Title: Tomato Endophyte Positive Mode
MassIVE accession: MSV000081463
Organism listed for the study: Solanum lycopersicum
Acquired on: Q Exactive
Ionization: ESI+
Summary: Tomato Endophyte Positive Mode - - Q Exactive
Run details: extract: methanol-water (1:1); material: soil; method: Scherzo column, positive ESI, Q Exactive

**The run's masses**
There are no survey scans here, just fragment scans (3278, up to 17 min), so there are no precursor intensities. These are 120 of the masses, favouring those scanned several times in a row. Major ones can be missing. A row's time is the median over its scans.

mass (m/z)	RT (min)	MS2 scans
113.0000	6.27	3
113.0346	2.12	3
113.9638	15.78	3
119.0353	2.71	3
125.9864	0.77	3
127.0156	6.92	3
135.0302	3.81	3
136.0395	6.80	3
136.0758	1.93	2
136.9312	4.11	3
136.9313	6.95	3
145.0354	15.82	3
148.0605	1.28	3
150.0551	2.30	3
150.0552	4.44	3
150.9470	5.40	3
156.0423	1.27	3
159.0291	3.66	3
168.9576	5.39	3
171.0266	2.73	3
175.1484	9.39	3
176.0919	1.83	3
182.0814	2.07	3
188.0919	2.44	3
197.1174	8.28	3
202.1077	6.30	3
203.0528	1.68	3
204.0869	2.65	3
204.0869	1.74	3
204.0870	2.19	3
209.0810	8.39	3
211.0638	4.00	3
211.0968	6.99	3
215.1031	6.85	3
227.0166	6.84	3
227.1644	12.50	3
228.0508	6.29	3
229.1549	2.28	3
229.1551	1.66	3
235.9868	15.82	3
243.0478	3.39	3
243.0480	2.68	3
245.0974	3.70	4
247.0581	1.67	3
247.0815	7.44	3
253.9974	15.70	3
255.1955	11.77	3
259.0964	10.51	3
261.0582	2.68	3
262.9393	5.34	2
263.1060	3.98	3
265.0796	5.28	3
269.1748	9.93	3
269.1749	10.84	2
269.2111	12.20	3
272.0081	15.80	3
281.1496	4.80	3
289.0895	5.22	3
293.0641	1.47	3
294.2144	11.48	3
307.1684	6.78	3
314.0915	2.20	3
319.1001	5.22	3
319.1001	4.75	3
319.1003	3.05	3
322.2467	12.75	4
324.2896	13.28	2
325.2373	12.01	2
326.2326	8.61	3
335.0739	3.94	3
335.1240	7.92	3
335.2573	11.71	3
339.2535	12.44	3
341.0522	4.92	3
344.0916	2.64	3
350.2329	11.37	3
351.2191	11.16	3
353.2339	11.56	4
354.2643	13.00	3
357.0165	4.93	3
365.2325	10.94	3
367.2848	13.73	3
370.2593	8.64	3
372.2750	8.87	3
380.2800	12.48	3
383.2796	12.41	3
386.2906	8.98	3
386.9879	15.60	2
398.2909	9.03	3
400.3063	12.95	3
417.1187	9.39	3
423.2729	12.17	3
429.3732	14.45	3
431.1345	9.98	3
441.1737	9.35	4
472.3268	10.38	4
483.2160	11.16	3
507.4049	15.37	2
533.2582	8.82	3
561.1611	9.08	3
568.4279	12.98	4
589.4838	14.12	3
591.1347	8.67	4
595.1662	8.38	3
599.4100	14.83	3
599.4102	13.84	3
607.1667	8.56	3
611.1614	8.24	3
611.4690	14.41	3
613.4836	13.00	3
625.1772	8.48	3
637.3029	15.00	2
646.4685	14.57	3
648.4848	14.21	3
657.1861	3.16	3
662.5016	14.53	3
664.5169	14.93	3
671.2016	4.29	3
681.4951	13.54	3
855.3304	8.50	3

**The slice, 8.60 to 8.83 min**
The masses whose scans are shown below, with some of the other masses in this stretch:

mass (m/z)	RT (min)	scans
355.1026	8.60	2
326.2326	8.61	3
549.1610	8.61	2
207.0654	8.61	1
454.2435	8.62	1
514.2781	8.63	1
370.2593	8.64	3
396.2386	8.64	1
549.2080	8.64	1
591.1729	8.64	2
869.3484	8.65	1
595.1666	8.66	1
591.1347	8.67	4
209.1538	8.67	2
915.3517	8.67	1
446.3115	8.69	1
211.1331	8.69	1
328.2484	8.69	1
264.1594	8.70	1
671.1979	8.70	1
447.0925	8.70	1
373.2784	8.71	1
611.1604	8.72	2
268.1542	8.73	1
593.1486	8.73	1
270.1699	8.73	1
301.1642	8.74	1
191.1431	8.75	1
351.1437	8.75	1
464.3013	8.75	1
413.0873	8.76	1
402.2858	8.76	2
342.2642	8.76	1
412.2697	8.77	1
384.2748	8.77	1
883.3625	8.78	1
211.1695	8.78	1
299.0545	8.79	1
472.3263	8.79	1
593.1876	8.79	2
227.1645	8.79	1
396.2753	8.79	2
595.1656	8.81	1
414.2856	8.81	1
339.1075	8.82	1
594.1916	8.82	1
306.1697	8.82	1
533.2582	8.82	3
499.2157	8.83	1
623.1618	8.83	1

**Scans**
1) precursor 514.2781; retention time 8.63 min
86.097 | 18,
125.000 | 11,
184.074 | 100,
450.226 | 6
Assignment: Candidate ion formulas, none certain: C22H45NO10P+ 0.61; C27H41NNaO7+ 0.33. Under C22H45NO10P+: assigned product ions: 450.226 C20H37NO8P+, 184.074 C5H15NO4P+, 125.000 C2H6O4P+.

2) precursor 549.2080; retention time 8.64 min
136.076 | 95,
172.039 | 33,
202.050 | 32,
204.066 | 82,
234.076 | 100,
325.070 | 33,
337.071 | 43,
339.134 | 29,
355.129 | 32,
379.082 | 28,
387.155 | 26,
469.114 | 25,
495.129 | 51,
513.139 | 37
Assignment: Mass differences fit C6H10O5 to 387.155. Fragments with one fitting formula: 136.076 C8H10NO+.

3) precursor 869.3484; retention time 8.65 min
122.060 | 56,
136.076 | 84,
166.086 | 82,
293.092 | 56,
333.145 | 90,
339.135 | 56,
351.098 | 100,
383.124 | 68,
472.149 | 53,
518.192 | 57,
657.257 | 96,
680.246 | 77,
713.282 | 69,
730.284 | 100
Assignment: Fragments with one fitting formula: 136.076 C8H10NO+, 122.060 C7H8NO+.

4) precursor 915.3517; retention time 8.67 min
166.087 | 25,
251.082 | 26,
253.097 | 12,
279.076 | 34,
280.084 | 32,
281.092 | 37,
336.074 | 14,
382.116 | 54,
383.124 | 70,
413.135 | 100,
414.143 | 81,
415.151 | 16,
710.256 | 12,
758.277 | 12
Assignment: Tentative composition C40H60NaO22+. This ion alone may not settle the call.
Annotated peaks: 758.277: C38H46O16+•

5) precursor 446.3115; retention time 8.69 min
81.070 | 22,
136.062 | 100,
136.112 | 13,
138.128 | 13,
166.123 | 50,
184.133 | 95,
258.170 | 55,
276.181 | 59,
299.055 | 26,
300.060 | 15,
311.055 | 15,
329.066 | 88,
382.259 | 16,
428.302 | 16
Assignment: Mass differences fit H2O to 428.302. Fragments with one fitting formula: 166.123 C10H16NO+, 138.128 C9H16N+, 136.112 C9H14N+, 136.062 C5H6N5+, 81.070 C6H9+.

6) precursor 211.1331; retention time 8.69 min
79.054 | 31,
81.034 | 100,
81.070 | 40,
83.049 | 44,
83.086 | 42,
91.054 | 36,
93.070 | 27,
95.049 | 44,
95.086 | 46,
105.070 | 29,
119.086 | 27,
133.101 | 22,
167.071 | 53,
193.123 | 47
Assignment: Ion C12H19O3+, likely [M+H]+ of C12H18O3; structure open.
Annotated peaks: 79.054: C6H7+; 81.034: C5H5O+; 81.070: C6H9+; 83.049: C5H7O+; 83.086: C6H11+; 91.054: C7H7+; 93.070: C7H9+; 95.049: C6H7O+; 95.086: C7H11+; 105.070: C8H9+; 119.086: C9H11+ (C3H8O3 lost); 133.101: C10H13+ (C2H6O3 lost); 167.071: C9H11O3+ (C3H8 lost); 193.123: C12H17O2+ (H2O lost)

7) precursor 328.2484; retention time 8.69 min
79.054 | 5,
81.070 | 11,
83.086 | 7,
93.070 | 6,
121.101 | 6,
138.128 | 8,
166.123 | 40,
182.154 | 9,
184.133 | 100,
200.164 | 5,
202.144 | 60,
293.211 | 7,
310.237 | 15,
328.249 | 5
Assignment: Ion C18H34NO4+, likely [M+H]+ of C18H33NO4; structure open.
Annotated peaks: 79.054: C6H7+; 81.070: C6H9+; 83.086: C6H11+; 93.070: C7H9+; 121.101: C9H13+; 138.128: C9H16N+; 166.123: C10H16NO+; 182.154: C11H20NO+; 184.133: C10H18NO2+; 200.164: C11H22NO2+; 202.144: C10H20NO3+; 293.211: C18H29O3+ (H2O + NH3 lost); 310.237: C18H32NO3+ (H2O lost); 328.249: precursor

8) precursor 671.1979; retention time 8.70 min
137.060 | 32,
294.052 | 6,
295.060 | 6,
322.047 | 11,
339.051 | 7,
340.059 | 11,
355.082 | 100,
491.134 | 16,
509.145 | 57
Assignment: Ion C33H35O15+, likely [M+H]+ of C33H34O15; structure open.
Annotated peaks: 137.060: C8H9O2+; 295.060: C17H11O5+; 322.047: C18H10O6+•; 339.051: C18H11O7+; 340.059: C18H12O7+•; 355.082: C19H15O7+; 491.134: C27H23O9+; 509.145: C27H25O10+

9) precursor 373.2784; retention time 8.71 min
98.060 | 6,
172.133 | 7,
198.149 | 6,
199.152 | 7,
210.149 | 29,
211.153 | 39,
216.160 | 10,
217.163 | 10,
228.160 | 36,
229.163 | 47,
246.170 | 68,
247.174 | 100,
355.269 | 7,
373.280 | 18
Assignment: The ion is C20H38NO5+. What was isolated is the M+1 isotope of that ion.

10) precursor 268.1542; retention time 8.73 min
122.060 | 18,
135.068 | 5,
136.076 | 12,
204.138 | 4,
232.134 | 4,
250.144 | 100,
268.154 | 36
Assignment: Ion C14H22NO4+, likely [M+H]+ of C14H21NO4; structure open.
Annotated peaks: 122.060: C7H8NO+; 136.076: C8H10NO+; 204.138: C13H18NO+ (CH2O2 + H2O lost); 232.134: C14H18NO2+ (2 H2O lost); 250.144: C14H20NO3+ (H2O lost); 268.154: precursor

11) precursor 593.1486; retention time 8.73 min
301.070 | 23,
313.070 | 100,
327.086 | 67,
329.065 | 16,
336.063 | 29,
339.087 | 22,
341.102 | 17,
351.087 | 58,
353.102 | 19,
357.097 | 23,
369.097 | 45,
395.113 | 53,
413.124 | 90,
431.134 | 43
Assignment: Tentative composition C27H29O15+. A better scan would help confirm this.
Annotated peaks: 301.070: C16H13O6+; 313.070: C17H13O6+; 327.086: C18H15O6+; 329.065: C17H13O7+; 336.063: C19H12O6+•; 339.087: C19H15O6+; 341.102: C19H17O6+; 351.087: C20H15O6+; 353.102: C20H17O6+; 357.097: C19H17O7+; 369.097: C20H17O7+; 395.113: C22H19O7+; 413.124: C22H21O8+; 431.134: C22H23O9+

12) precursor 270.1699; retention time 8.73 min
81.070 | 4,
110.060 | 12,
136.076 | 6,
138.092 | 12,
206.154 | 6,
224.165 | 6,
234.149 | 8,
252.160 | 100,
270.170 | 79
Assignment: The ion is C14H24NO4+.
Chance of each structure for C14H23NO4 [M+H]+: O=C(O)CCCCCCCC(=O)C=CC=NCCO 0.10; other 0.90
Annotated peaks: 81.070: C6H9+; 110.060: C6H8NO+; 136.076: C8H10NO+; 138.092: C8H12NO+; 206.154: C13H20NO+ (CH2O2 + H2O lost); 224.165: C13H22NO2+ (CH2O2 lost); 234.149: C14H20NO2+ (2 H2O lost); 252.160: C14H22NO3+ (H2O lost); 270.170: precursor

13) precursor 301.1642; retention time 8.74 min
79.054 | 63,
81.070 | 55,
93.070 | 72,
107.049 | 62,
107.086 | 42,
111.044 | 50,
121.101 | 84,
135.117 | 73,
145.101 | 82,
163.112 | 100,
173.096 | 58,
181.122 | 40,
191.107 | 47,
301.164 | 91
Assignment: The ion is C15H25O6+.
Annotated peaks: 79.054: C6H7+; 81.070: C6H9+; 93.070: C7H9+; 107.049: C7H7O+; 107.086: C8H11+; 111.044: C6H7O2+; 121.101: C9H13+; 135.117: C10H15+; 145.101: C11H13+; 163.112: C11H15O+; 173.096: C12H13O+; 181.122: C11H17O2+; 191.107: C12H15O2+; 301.164: precursor

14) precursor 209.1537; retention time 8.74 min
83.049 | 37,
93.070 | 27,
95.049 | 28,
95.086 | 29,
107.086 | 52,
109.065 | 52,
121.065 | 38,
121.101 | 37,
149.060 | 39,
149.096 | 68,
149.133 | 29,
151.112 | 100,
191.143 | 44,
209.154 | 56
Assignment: The ion is C13H21O2+.
Annotated peaks: 83.049: C5H7O+; 93.070: C7H9+; 95.049: C6H7O+; 95.086: C7H11+; 107.086: C8H11+; 109.065: C7H9O+; 121.065: C8H9O+ (C5H12O lost); 121.101: C9H13+ (C4H8O2 lost); 149.096: C10H13O+ (C3H8O lost); 149.133: C11H17+ (C2H4O2 lost); 151.112: C10H15O+ (C3H6O lost); 191.143: C13H19O+ (H2O lost); 209.154: precursor

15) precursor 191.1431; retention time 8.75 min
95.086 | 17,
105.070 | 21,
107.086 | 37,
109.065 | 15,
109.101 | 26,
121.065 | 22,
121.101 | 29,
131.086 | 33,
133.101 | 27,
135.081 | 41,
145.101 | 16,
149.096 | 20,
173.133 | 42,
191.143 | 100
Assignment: The ion is C13H19O+.
Annotated peaks: 95.086: C7H11+ (C6H8O lost); 105.070: C8H9+ (C5H10O lost); 107.086: C8H11+ (C5H8O lost); 109.065: C7H9O+ (C6H10 lost); 109.101: C8H13+ (C5H6O lost); 121.065: C8H9O+ (C5H10 lost); 121.101: C9H13+ (C4H6O lost); 131.086: C10H11+ (C3H8O lost); 133.101: C10H13+ (C3H6O lost); 135.081: C9H11O+ (C4H8 lost); 145.101: C11H13+ (C2H6O lost); 149.096: C10H13O+ (C3H6 lost); 173.133: C13H17+ (H2O lost); 191.143: precursor

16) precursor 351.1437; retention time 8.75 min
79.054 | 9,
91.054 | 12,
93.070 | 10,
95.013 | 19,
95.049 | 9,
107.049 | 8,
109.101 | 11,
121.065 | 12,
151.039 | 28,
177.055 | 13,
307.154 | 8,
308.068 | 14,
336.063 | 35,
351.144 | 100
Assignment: Tentative composition C18H23O7+.
Annotated peaks: 79.054: C6H7+; 91.054: C7H7+; 93.070: C7H9+; 95.013: C5H3O2+; 95.049: C6H7O+; 107.049: C7H7O+; 109.101: C8H13+; 121.065: C8H9O+; 151.039: C8H7O3+; 177.055: C10H9O3+; 307.154: C17H23O5+ (CO2 lost); 351.144: precursor

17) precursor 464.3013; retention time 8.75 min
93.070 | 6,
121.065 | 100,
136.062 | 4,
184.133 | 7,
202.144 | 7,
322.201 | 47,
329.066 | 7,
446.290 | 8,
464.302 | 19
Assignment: The ion is C26H42NO6+.
Annotated peaks: 93.070: C7H9+; 121.065: C8H9O+; 184.133: C10H18NO2+; 202.144: C10H20NO3+; 322.201: C18H28NO4+; 446.290: C26H40NO5+ (H2O lost); 464.302: precursor

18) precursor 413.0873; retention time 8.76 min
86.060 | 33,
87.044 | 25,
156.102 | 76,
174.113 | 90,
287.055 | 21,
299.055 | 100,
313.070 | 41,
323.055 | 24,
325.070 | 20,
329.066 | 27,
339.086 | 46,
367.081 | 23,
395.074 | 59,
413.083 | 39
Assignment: The ion is C21H17O9+. Possibly formed in the source.
Annotated peaks: 87.044: C4H7O2+; 287.055: C15H11O6+; 299.055: C16H11O6+; 313.070: C17H13O6+; 323.055: C18H11O6+ (C3H6O3 lost); 325.070: C18H13O6+ (C3H4O3 lost); 329.066: C17H13O7+ (C4H4O2 lost); 339.086: C19H15O6+ (C2H2O3 lost); 367.081: C20H15O7+ (CH2O2 lost); 413.083: precursor

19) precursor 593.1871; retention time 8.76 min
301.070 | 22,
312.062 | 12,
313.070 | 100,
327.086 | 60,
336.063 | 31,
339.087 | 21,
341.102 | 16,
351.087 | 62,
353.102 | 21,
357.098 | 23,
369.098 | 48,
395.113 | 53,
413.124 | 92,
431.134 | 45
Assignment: Ion C28H33O14+, likely [M+H]+ of C28H32O14; structure open. Class: Flavonoids.
Chance of each structure for C28H32O14 [M+H]+: COc1cc(-c2cc(=O)c3c(O)c(C4CC(O)C(O)C(C)O4)c(OC4OC(CO)C(O)C(O)C4O)cc3o2)ccc1O 0.18; Torosaflavone B 3'-O-glucopyranoside, COc1ccc(-c2cc(=O)c3c(O)c(C4CC(O)C(O)C(C)O4)c(O)cc3o2)cc1OC1OC(CO)C(O)C(O)C1O 0.05; other 0.77
Annotated peaks: 301.070: C16H13O6+; 312.062: C17H12O6+•; 313.070: C17H13O6+; 327.086: C18H15O6+; 336.063: C19H12O6+•; 339.087: C19H15O6+; 341.102: C19H17O6+; 351.087: C20H15O6+; 353.102: C20H17O6+; 357.098: C19H17O7+; 369.098: C20H17O7+; 395.113: C22H19O7+; 413.124: C22H21O8+; 431.134: C22H23O9+

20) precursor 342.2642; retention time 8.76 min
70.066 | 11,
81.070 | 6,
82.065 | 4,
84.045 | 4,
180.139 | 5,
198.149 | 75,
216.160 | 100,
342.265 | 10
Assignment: The ion is C19H36NO4+.
Annotated peaks: 70.066: C4H8N+; 81.070: C6H9+; 82.065: C5H8N+; 84.045: C4H6NO+; 180.139: C11H18NO+; 198.149: C11H20NO2+; 216.160: C11H22NO3+; 342.265: precursor

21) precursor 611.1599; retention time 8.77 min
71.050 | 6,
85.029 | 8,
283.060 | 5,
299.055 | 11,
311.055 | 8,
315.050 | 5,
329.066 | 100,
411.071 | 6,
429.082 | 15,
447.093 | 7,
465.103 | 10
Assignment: The ion is C27H31O16+. Class: Flavonoids.
Annotated peaks: 71.050: C4H7O+; 85.029: C4H5O2+; 283.060: C16H11O5+; 299.055: C16H11O6+; 311.055: C17H11O6+; 315.050: C16H11O7+; 329.066: C17H13O7+; 429.082: C21H17O10+; 447.093: C21H19O11+; 465.103: C21H21O12+

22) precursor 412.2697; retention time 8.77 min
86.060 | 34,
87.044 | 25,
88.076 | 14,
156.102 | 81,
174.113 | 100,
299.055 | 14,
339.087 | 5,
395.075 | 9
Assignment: Tentative composition C22H38NO6+.
Annotated peaks: 86.060: C4H8NO+; 87.044: C4H7O2+; 88.076: C4H10NO+; 156.102: C8H14NO2+; 174.113: C8H16NO3+

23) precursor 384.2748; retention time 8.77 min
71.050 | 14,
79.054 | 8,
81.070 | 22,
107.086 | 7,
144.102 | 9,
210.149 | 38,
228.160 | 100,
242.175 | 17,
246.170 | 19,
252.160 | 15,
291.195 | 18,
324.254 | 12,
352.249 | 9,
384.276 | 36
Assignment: The ion is C21H38NO5+.
Annotated peaks: 71.050: C4H7O+; 79.054: C6H7+; 81.070: C6H9+; 107.086: C8H11+; 144.102: C7H14NO2+; 210.149: C12H20NO2+; 228.160: C12H22NO3+; 242.175: C13H24NO3+; 246.170: C12H24NO4+; 252.160: C14H22NO3+; 291.195: C18H27O3+; 324.254: C19H34NO3+ (C2H4O2 lost); 352.249: C20H34NO4+ (CH4O lost); 384.276: precursor

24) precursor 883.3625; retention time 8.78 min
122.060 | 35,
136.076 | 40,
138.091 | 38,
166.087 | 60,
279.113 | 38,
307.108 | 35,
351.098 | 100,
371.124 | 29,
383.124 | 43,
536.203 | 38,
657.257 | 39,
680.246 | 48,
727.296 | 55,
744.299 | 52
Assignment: Fragments with one fitting formula: 138.091 C8H12NO+, 136.076 C8H10NO+, 122.060 C7H8NO+.

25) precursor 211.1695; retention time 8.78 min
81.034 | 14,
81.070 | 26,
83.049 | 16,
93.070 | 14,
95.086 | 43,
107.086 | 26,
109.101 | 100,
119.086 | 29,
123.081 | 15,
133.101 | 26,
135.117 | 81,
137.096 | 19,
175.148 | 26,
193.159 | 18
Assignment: Ion C13H23O2+, likely [M+H]+ of C13H22O2; structure open.
Annotated peaks: 81.034: C5H5O+; 81.070: C6H9+; 83.049: C5H7O+; 93.070: C7H9+; 95.086: C7H11+; 107.086: C8H11+; 109.101: C8H13+; 123.081: C8H11O+ (C5H12O lost); 133.101: C10H13+; 135.117: C10H15+ (C3H8O2 lost); 137.096: C9H13O+ (C4H10O lost); 175.148: C13H19+ (2 H2O lost); 193.159: C13H21O+ (H2O lost)

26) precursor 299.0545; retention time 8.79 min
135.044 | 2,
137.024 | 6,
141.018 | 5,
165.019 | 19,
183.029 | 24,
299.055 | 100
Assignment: Tentative composition C16H11O6+.
Annotated peaks: 135.044: C8H7O2+; 137.024: C7H5O3+; 141.018: C6H5O4+; 165.019: C8H5O4+; 183.029: C8H7O5+; 299.055: precursor

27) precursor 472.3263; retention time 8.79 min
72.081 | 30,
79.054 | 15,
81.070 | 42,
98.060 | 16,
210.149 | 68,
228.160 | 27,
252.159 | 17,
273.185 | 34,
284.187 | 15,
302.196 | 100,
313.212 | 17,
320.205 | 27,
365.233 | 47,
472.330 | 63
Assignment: Fragments with one fitting formula: 98.060 C5H8NO+, 81.070 C6H9+, 79.054 C6H7+, 72.081 C4H10N+.

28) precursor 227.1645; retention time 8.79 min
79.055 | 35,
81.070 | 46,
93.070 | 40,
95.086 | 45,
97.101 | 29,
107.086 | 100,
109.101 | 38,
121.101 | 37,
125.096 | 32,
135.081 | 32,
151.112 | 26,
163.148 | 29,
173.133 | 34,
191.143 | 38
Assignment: The ion is C13H23O3+.
Annotated peaks: 79.055: C6H7+; 81.070: C6H9+; 93.070: C7H9+; 95.086: C7H11+; 97.101: C7H13+; 107.086: C8H11+; 109.101: C8H13+; 121.101: C9H13+; 125.096: C8H13O+; 151.112: C10H15O+ (C3H8O2 lost); 163.148: C12H19+ (CH2O2 + H2O lost); 173.133: C13H17+ (3 H2O lost); 191.143: C13H19O+ (2 H2O lost)

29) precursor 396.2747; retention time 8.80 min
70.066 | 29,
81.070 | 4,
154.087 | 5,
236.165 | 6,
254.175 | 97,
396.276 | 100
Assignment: Tentative composition C22H38NO5+.
Annotated peaks: 70.066: C4H8N+; 81.070: C6H9+; 154.087: C8H12NO2+; 236.165: C14H22NO2+; 254.175: C14H24NO3+; 396.276: precursor

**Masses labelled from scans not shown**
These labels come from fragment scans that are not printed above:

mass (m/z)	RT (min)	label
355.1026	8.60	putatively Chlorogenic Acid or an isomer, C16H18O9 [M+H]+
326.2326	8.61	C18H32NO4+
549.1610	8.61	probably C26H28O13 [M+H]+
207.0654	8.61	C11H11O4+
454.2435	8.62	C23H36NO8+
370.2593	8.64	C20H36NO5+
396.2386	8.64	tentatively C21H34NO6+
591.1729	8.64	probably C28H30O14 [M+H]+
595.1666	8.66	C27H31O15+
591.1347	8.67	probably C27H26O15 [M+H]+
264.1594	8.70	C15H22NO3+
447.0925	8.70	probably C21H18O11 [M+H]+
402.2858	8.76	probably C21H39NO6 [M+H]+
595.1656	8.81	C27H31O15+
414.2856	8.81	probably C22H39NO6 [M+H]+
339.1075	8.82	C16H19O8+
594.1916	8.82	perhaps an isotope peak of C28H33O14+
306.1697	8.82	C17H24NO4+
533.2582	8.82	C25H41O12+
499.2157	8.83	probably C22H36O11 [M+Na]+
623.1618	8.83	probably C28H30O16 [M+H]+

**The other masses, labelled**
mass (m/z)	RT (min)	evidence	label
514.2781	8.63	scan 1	no label
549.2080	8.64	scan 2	no label
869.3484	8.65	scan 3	no label
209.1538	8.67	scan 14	C13H21O2+
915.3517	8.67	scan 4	tentatively C40H60NaO22+
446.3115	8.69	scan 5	no label
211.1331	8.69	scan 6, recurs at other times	probably C12H18O3 [M+H]+ (perhaps background, or a peak's tail)
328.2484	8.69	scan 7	probably C18H33NO4 [M+H]+
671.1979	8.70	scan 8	probably C33H34O15 [M+H]+
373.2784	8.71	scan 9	perhaps an isotope peak of C20H38NO5+
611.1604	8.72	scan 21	C27H31O16+
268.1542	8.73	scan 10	probably C14H21NO4 [M+H]+
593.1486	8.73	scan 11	tentatively C27H29O15+
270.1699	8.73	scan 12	C14H24NO4+
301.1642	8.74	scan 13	C15H25O6+
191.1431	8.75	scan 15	C13H19O+
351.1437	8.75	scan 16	tentatively C18H23O7+
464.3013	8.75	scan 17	C26H42NO6+
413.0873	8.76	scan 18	probably C21H17O9+
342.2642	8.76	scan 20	C19H36NO4+
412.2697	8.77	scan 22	tentatively C22H38NO6+
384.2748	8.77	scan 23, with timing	probably [M+H-H2O]+ of the molecule that gives 402.2858 (C21H39NO6)
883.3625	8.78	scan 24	no label
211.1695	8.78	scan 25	probably C13H22O2 [M+H]+
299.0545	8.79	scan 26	tentatively C16H11O6+
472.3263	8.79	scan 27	no label
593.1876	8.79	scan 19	probably C28H32O14 [M+H]+
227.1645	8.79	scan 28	C13H23O3+
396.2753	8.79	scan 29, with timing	probably [M+H-H2O]+ of the molecule that gives 414.2856 (C22H39NO6)

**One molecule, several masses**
- At 8.76 min, 2 masses probably come from one molecule, C21H39NO6: 402.2858 [M+H]+ and 384.2748 [M+H-H2O]+.
- At 8.81 min, 2 masses probably come from one molecule, C22H39NO6: 414.2856 [M+H]+ and 396.2753 [M+H-H2O]+.